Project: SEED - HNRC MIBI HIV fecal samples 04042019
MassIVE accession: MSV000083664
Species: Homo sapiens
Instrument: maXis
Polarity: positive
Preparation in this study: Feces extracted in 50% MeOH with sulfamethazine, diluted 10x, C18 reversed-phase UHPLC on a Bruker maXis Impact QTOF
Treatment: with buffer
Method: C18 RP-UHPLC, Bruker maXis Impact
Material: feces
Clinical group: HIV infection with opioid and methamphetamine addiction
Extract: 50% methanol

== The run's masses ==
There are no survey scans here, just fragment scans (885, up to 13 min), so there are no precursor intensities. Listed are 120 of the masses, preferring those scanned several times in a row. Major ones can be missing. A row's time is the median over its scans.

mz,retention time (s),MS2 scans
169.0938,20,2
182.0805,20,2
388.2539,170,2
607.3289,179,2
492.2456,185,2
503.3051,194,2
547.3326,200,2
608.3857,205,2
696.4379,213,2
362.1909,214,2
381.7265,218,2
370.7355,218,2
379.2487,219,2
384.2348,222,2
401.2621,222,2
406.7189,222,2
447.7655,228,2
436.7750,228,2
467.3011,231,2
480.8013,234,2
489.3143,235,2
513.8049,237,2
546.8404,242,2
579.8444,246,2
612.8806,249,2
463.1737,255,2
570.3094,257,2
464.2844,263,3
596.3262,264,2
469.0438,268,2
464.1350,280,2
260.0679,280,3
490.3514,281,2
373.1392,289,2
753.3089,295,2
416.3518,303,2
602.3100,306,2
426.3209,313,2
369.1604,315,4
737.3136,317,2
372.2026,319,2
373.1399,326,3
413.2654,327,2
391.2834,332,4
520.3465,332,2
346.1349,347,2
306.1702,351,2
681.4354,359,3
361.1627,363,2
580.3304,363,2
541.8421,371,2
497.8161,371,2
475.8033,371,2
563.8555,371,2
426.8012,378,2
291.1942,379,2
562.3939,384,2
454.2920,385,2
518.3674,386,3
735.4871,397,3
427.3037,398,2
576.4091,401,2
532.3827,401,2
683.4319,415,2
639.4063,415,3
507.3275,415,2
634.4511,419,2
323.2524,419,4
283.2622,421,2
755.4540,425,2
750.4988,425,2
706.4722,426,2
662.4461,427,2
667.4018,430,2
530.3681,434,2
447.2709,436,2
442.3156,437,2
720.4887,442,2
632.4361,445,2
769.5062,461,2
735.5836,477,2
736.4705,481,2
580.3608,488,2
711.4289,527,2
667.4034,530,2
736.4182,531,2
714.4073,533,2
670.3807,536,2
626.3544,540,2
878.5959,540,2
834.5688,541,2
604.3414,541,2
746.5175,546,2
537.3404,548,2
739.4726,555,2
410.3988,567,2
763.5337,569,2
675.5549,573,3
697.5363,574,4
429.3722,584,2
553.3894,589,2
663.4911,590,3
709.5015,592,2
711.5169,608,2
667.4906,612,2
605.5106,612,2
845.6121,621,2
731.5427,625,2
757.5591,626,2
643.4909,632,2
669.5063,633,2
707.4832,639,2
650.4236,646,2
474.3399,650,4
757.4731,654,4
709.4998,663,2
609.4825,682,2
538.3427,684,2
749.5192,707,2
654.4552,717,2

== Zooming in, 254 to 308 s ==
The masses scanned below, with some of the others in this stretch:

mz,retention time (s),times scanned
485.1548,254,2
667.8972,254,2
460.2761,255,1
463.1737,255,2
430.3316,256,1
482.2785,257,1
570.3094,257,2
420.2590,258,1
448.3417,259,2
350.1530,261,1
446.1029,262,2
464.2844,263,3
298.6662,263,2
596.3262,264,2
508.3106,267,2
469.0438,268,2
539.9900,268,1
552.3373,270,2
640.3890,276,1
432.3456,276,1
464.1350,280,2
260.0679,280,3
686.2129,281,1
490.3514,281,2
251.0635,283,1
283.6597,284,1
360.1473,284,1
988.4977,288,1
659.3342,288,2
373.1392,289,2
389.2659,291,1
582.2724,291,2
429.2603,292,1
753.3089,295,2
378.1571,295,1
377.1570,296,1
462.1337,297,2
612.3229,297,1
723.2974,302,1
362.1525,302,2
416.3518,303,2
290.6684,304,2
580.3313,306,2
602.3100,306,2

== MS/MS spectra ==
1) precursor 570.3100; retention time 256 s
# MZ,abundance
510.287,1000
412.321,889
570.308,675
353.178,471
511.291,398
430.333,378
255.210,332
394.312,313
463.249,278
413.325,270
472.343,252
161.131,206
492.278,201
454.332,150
C29H48NO8S+; most likely C29H47NO8S as [M+H]+. No structure assigned. Likely class: Steroids and steroid derivatives.
Annotated peaks: 161.131 = C12H17+ | 255.210 = C19H27+ | 353.178 = C19H29O4S+ | 394.312 = C24H44NOS+ | 454.332 = C26H48NO3S+ | 463.249 = C26H39O5S+ | 472.343 = C29H46NO4+ (loss of H2O4S) | 492.278 = C27H42NO5S+ (loss of C2H6O3) | 510.287 = C27H44NO6S+ (loss of C2H4O2) | 570.308 = C29H48NO8S+ (precursor)

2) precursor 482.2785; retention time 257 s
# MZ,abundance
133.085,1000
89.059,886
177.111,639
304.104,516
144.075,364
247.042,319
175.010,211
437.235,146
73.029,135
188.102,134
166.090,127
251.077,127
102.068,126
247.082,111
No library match. Formula: undetermined. Small ions: 89.059 C4H9O2+, 73.029 C3H5O2+.

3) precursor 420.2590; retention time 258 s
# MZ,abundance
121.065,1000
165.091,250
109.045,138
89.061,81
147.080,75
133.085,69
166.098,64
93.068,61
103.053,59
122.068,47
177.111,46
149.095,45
[M+NH4]+ of C20H34O8, probably OCCOCCOCCOCCOCCOCCOCCOc1ccccc1. Likely class: Phenol ethers.
Candidates for C20H34O8 [M+NH4]+, with the chance of each: OCCOCCOCCOCCOCCOCCOCCOc1ccccc1 76% | something else 24%
Annotated peaks: 103.053 = C8H7+ | 121.065 = C8H9O+ (*CCOc1ccccc1) | 133.085 = C6H13O3+ (*CCOCCOCCO) | 147.080 = C10H11O+ | 149.095 = C10H13O+ | 165.091 = C10H13O2+ (*CCOCCOc1ccccc1) | 177.111 = C8H17O4+ (*CCOCCOCCOCCO)

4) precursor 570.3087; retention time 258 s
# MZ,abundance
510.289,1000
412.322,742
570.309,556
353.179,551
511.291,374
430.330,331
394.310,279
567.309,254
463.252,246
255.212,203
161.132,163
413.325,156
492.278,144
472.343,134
C29H48NO8S+; most likely C29H47NO8S as [M+H]+. No structure assigned. Likely class: Steroids and steroid derivatives.
Annotated peaks: 161.132 = C12H17+ | 255.212 = C16H31S+ | 353.179 = C19H29O4S+ | 394.310 = C27H40NO+ | 430.330 = C27H44NO3+ | 463.252 = C26H39O5S+ | 472.343 = C29H46NO4+ (loss of H2O4S) | 492.278 = C27H42NO5S+ (loss of C2H6O3) | 510.289 = C27H44NO6S+ (loss of C2H4O2) | 570.309 = C29H48NO8S+ (precursor)

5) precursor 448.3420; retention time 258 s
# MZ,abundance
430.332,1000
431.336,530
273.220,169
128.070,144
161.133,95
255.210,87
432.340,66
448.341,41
Composition C27H46NO4+; not identified further. Likely class: Steroids and steroid derivatives.
Annotated peaks: 128.070 = C6H10NO2+ | 161.133 = C12H17+ | 255.210 = C19H27+ | 273.220 = C19H29O+ | 430.332 = C27H44NO3+ (loss of H2O) | 431.336 = C27H45NO3+• | 448.341 = C27H46NO4+ (precursor)

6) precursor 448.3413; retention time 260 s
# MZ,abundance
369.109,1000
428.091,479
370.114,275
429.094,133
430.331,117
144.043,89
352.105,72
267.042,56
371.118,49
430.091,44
Best ion formula, uncertain: C27H46NO4+. Much of the strong signal is not assigned to this ion.

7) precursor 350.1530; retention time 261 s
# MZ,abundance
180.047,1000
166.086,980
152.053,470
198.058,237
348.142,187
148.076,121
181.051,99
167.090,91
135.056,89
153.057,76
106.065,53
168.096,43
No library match. Formula candidates: C17H24N3O3S+ 0.61. The first would be C17H23N3O3S as [M+H]+. Under C17H24N3O3S+: fragments: 198.058 C9H12NO2S+, 180.047 C9H10NOS+, 166.086 C9H12NO2+, 152.053 C8H10NS+, 148.076 C9H10NO+, 106.065 C7H8N+.

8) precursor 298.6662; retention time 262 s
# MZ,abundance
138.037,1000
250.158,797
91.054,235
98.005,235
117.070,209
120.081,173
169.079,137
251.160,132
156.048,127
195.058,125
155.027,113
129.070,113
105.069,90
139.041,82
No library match. Formula: undetermined. Small ions: 91.054 C7H7+.

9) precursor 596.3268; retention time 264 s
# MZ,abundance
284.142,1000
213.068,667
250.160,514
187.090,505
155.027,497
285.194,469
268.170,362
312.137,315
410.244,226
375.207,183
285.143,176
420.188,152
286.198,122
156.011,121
C32H46N5O4S+; most likely C32H45N5O4S as [M+H]+. No structure assigned. Likely class: Carboxylic acids and derivatives.
Candidates for C32H45N5O4S [M+H]+, with the chance of each: CC(C)C(NC(=O)N(C)Cc1csc(C(C)(C)O)n1)C(=O)NC(Cc1ccccc1)CC(O)C(N)Cc1ccccc1 55% | CC(C)C1=NC(CN(C)C(=O)NC(C(=O)NC(Cc2ccccc2)CC(O)C(N)Cc2ccccc2)C(C)C)=CS1=O 4% | CC(C)c1scc(CN(C)C(=O)NC(C(=O)NC(Cc2ccccc2)CC(O)C(N)Cc2ccccc2)C(C)C)[n+]1[O-] 3% | something else 38%
Annotated peaks: 155.027 = C6H7N2OS+ | 156.011 = C6H6NO2S+ | 187.090 = C8H15N2OS+ | 285.194 = C18H25N2O+ | 420.188 = C24H26N3O4+

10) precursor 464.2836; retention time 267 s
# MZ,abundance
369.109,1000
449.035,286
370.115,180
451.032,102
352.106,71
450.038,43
Composition C22H42NO9+; not identified further. This scan alone may not settle the call. Much of the strong signal is not assigned to this ion.

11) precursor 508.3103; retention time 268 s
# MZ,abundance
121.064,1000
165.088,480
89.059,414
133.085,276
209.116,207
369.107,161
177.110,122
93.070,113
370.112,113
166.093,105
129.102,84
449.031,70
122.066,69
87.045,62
Best ion formula, uncertain: C24H46NO10+. This ion alone may not settle the call.
Annotated peaks: 89.059 = C4H9O2+ | 93.070 = C7H9+ | 121.064 = C8H9O+ | 133.085 = C6H13O3+ | 209.116 = C12H17O3+

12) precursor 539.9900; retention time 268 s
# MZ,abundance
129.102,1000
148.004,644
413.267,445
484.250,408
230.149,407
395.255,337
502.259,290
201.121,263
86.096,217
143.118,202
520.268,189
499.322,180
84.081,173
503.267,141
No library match. Formula: undetermined. Small ions: 143.118 C7H15N2O+, 129.102 C6H13N2O+, 86.096 C5H12N+, 84.081 C5H10N+.

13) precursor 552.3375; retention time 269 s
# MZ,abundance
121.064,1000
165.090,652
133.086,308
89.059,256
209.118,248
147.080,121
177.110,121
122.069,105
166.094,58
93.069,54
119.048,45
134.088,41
[M+NH4]+ of C26H46O11, probably OCCOCCOCCOCCOCCOCCOCCOCCOCCOCCOc1ccccc1. Likely class: Phenol ethers.
Candidates for C26H46O11 [M+NH4]+, with the chance of each: OCCOCCOCCOCCOCCOCCOCCOCCOCCOCCOc1ccccc1 72% | something else 28%
Annotated peaks: 89.059 = C4H9O2+ (*CCOCCO) | 93.069 = C7H9+ | 119.048 = C8H7O+ | 121.064 = C8H9O+ (*CCOc1ccccc1) | 133.086 = C6H13O3+ (*CCOCCOCCO) | 147.080 = C10H11O+ | 165.090 = C10H13O2+ (*CCOCCOc1ccccc1)

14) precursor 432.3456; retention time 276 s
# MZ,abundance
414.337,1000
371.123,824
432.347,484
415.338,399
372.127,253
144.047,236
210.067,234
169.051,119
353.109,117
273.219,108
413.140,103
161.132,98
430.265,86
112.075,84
Best ion formula, uncertain: C27H46NO3+.

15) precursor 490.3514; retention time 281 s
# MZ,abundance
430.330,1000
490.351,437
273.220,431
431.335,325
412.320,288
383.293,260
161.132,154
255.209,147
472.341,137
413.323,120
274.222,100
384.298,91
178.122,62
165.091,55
C29H48NO5+; most likely C29H47NO5 as [M+H]+. No structure assigned. Likely class: Steroids and steroid derivatives.
Candidates for C29H47NO5 [M+H]+, with the chance of each: CC(=O)OC1CC(CO)CNC12OC1CC3C4CCC5CC(O)CCC5(C)C4CCC3(C)C1C2C (in silico) 15% | CC(=O)OC1CCC2(C)C(CCC3C2CCC2(C)C3CC3OC4(NCC(CO)CC4O)C(C)C32)C1 (in silico) 3% | something else 82%
Annotated peaks: 161.132 = C12H17+ | 165.091 = C10H13O2+ | 178.122 = C11H16NO+ | 255.209 = C19H27+ | 273.220 = C19H29O+ | 383.293 = C26H39O2+ | 412.320 = C27H42NO2+ (loss of C2H6O3) | 430.330 = C27H44NO3+ (loss of C2H4O2) | 472.341 = C29H46NO4+ (loss of H2O) | 490.351 = C29H48NO5+ (precursor)

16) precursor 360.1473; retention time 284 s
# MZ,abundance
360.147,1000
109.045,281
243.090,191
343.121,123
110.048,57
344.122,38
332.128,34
Best ion formula, uncertain: C25H18N3+. This scan alone may not settle the call.

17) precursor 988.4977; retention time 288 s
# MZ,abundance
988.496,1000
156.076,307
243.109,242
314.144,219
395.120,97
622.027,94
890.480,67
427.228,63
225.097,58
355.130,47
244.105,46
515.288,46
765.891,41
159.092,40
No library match. Formula: undetermined. Small ions: 156.076 C6H10N3O2+.

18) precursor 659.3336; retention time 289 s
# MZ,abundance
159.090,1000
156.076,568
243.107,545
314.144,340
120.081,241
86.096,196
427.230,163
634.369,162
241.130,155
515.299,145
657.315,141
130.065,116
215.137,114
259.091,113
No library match. Formula: undetermined. Small ions: 159.090 C10H11N2+, 156.076 C6H10N3O2+, 130.065 C9H8N+, 120.081 C8H10N+, 86.096 C5H12N+.

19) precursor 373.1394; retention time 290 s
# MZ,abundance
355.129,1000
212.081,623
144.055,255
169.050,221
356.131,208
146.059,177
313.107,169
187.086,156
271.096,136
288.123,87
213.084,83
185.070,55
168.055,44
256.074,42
C20H17N6O2+; most likely C20H16N6O2 as [M+H]+. No structure assigned.
Candidates for C20H16N6O2 [M+H]+, with the chance of each: Cc1cc(C#N)cc(CO)c1Oc1cc(N)nc(Nc2ccc(C#N)cc2)n1 (in silico) 23% | something else 77%
Annotated peaks: 144.055 = C8H6N3+ | 146.059 = C9H8NO+ | 168.055 = C10H6N3+ | 169.050 = C9H5N4+ | 185.070 = C11H9N2O+ | 187.086 = C11H11N2O+ | 212.081 = C12H10N3O+ | 271.096 = C17H11N4+ | 288.123 = C17H14N5+ (loss of C3H3NO2) | 313.107 = C19H13N4O+ (loss of CH4N2O) | 355.129 = C20H15N6O+ (loss of H2O)

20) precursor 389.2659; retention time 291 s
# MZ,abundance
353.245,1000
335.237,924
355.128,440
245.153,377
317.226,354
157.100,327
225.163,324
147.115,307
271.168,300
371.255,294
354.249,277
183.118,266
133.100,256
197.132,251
C24H37O4+; most likely C24H40O6 as [M+H-2H2O]+. No structure assigned.
Candidates, with the chance of each: 3beta,7alpha,12alpha-Trihydroxychol-5-en-24-oic Acid, CC(CCC(=O)O)C1CCC2C3C(O)C=C4CC(O)CCC4(C)C3CC(O)C12C as [M+H-H2O]+ 11% | CC(CCC(=O)O)C1CCC2C3C(O)C(O)C4CC(O)CCC4(C)C3CC(O)C12C as [M+H-2H2O]+ 5% | CC(CCC(=O)O)C1CCC2C3C(=O)C(O)C4CC(O)CCC4(C)C3CCC12C as [M+H-H2O]+ 4% | something else 80%
Annotated peaks: 133.100 = C10H13+ | 157.100 = C12H13+ | 197.132 = C15H17+ | 225.163 = C17H21+ | 245.153 = C16H21O2+ | 271.168 = C18H23O2+ | 317.226 = C24H29+ | 335.237 = C24H31O+ (loss of 3 H2O) | 353.245 = C24H33O2+ (loss of 2 H2O) | 371.255 = C24H35O3+ (loss of H2O)

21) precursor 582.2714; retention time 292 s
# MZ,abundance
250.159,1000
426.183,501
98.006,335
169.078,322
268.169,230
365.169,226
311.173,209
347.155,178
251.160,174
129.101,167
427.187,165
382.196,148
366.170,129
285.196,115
Tentatively CNC(=O)NC(C(=O)NC(Cc1ccccc1)CC(O)C(Cc1ccccc1)NC(=O)OCc1cncs1)C(C)C (C30H39N5O5S, [M+H]+). Likely class: Carboxylic acids and derivatives.
Candidates for C30H39N5O5S [M+H]+, with the chance of each: CNC(=O)NC(C(=O)NC(Cc1ccccc1)CC(O)C(Cc1ccccc1)NC(=O)OCc1cncs1)C(C)C 64% | something else 36%
Annotated peaks: 98.006 = C4H4NS+ | 129.101 = C6H13N2O+ | 169.078 = C8H13N2S+ | 250.159 = C18H20N+ | 285.196 = C18H25N2O+ | 347.155 = C22H23N2S+ | 382.196 = C24H30O2S+• | 426.183 = C23H28N3O3S+

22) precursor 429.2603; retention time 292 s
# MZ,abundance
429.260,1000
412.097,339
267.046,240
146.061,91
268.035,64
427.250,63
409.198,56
Best ion formula, uncertain: C24H38NaO5+. This scan alone may not settle the call.

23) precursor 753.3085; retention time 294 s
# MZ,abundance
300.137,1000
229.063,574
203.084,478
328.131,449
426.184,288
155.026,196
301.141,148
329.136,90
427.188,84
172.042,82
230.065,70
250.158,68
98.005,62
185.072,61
Tentatively CC(C)C(NC(=O)N(C)Cc1csc(C(C)(O)CO)n1)C(=O)NC(Cc1ccccc1)CC(O)C(Cc1ccccc1)NC(=O)OCc1cncs1 (C37H48N6O7S2, [M+H]+). Likely class: Carboxylic acids and derivatives.
Candidates for C37H48N6O7S2 [M+H]+, with the chance of each: CC(C)C(NC(=O)N(C)Cc1csc(C(C)(O)CO)n1)C(=O)NC(Cc1ccccc1)CC(O)C(Cc1ccccc1)NC(=O)OCc1cncs1 63% | CC(C)C(NC(=O)N(C)Cc1csc(C(C)(C)OO)n1)C(=O)NC(Cc1ccccc1)CC(O)C(Cc1ccccc1)NC(=O)OCc1cncs1 8% | something else 29%
Annotated peaks: 98.005 = C4H4NS+ | 155.026 = C6H7N2OS+ | 172.042 = C7H10NO2S+

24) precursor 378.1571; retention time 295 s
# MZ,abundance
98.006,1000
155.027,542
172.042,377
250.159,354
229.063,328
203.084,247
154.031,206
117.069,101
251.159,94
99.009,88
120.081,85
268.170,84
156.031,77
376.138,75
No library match. Formula: undetermined. Small ions: 120.081 C8H10N+, 117.069 C9H9+.

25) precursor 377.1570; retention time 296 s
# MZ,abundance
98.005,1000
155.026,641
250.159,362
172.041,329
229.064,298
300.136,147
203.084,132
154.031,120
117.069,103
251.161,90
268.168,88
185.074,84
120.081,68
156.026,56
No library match. Formula: undetermined. Small ions: 120.081 C8H10N+, 117.069 C9H9+.

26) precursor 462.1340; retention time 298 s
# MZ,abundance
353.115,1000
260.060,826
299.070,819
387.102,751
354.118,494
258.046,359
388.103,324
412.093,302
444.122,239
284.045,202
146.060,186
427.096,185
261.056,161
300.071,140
Level 4: C19H17F2N7O5 | [M+H]+.
Annotated peaks: 412.093 = C18H12F2N7O3+ | 427.096 = C19H13F2N6O4+ (loss of H2O + NH3) | 444.122 = C19H16F2N7O4+ (loss of H2O)

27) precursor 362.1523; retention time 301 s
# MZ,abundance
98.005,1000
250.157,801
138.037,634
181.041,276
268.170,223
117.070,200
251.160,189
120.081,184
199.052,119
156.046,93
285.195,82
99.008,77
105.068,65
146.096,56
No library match. Formula candidates: C18H24N3O3S+ 0.57. The first would be C18H23N3O3S as [M+H]+. Under C18H24N3O3S+: fragments: 268.170 C18H22NO+, 156.046 C7H10NOS+, 146.096 C10H12N+, 138.037 C7H8NS+, 120.081 C8H10N+, 117.070 C9H9+, 105.068 C8H9+, 98.005 C4H4NS+.

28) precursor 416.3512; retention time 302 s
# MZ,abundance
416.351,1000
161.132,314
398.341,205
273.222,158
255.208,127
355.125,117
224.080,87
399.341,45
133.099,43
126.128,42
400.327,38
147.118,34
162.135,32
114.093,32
Composition C27H46NO2+; not identified further. This scan alone may not settle the call.

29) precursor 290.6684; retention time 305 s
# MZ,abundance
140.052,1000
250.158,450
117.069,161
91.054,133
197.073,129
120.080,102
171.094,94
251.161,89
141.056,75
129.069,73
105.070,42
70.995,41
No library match. Formula: undetermined.

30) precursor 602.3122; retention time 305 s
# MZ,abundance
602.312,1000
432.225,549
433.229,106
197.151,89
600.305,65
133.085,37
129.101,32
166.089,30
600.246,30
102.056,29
C32H45N5NaO3S+; most likely C32H45N5O3S as [M+Na]+. No structure assigned. Likely class: Carboxylic acids and derivatives.
Candidates for C32H45N5O3S [M+Na]+, with the chance of each: CC(C)c1nc(CN(C)C(=O)NC(C(=O)NC(Cc2ccccc2)CC(O)C(N)Cc2ccccc2)C(C)C)cs1 49% | something else 51%
Annotated peaks: 166.089 = C6H16NO2S+ | 197.151 = C10H22NaO2+

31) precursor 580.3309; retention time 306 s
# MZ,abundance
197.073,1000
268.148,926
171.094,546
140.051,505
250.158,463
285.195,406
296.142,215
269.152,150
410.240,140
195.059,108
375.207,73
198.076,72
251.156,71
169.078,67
C32H46N5O3S+; most likely C32H45N5O3S as [M+H]+. No structure assigned. Likely class: Carboxylic acids and derivatives.
Candidates for C32H45N5O3S [M+H]+, with the chance of each: CC(C)c1nc(CN(C)C(=O)NC(C(=O)NC(Cc2ccccc2)CC(O)C(N)Cc2ccccc2)C(C)C)cs1 60% | something else 40%
Annotated peaks: 140.051 = C7H10NS+ | 169.078 = C8H13N2S+ | 171.094 = C8H15N2S+ | 197.073 = C9H13N2OS+ | 251.156 = C14H23N2S+ | 268.148 = C13H22N3OS+ | 285.195 = C18H25N2O+ | 410.240 = C24H32N3O3+

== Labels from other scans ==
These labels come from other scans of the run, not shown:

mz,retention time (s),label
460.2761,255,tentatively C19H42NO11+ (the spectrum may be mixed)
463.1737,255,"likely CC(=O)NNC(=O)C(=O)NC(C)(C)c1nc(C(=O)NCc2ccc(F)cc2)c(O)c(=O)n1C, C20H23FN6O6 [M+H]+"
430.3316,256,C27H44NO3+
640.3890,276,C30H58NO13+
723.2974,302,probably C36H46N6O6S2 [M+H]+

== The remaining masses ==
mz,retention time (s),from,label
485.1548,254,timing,probably [M+Na]+ of the molecule that gives 463.1737 (C20H23FN6O6)
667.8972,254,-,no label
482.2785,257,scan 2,no label
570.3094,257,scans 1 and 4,probably C29H47NO8S [M+H]+
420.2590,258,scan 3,"likely OCCOCCOCCOCCOCCOCCOCCOc1ccccc1, C20H34O8 [M+NH4]+, usually a lab contaminant"
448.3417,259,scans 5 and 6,C27H46NO4+
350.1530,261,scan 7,no label
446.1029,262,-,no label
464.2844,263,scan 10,probably C22H42NO9+ (the spectrum may be mixed)
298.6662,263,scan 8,no label
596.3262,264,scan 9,probably C32H45N5O4S [M+H]+
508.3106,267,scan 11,tentatively C24H46NO10+
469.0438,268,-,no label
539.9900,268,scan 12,no label
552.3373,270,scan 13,"likely OCCOCCOCCOCCOCCOCCOCCOCCOCCOCCOc1ccccc1, C26H46O11 [M+NH4]+, usually a lab contaminant"
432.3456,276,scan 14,tentatively C27H46NO3+
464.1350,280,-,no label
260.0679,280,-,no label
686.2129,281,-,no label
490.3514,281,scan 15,probably C29H47NO5 [M+H]+
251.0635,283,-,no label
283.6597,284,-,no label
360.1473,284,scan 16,tentatively C25H18N3+
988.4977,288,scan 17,no label
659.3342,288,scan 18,no label
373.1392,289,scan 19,probably C20H16N6O2 [M+H]+
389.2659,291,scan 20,probably C24H40O6 [M+H-2H2O]+
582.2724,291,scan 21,"tentatively CNC(=O)NC(C(=O)NC(Cc1ccccc1)CC(O)C(Cc1ccccc1)NC(=O)OCc1cncs1)C(C)C, C30H39N5O5S [M+H]+"
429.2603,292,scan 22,tentatively C24H38NaO5+
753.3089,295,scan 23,"tentatively CC(C)C(NC(=O)N(C)Cc1csc(C(C)(O)CO)n1)C(=O)NC(Cc1ccccc1)CC(O)C(Cc1ccccc1)NC(=O)OCc1cncs1, C37H48N6O7S2 [M+H]+"
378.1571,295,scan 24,no label
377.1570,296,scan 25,no label
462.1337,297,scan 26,probably C19H17F2N7O5 [M+H]+
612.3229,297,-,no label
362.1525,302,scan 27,no label
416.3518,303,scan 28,probably C27H46NO2+
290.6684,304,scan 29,no label
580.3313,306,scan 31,probably C32H45N5O3S [M+H]+
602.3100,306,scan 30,probably C32H45N5O3S [M+Na]+

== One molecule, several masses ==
- At 255 s, 2 masses probably come from one molecule, likely CC(=O)NNC(=O)C(=O)NC(C)(C)c1nc(C(=O)NCc2ccc(F)cc2)c(O)c(=O)n1C (C20H23FN6O6): 463.1737 [M+H]+ and 485.1548 [M+Na]+.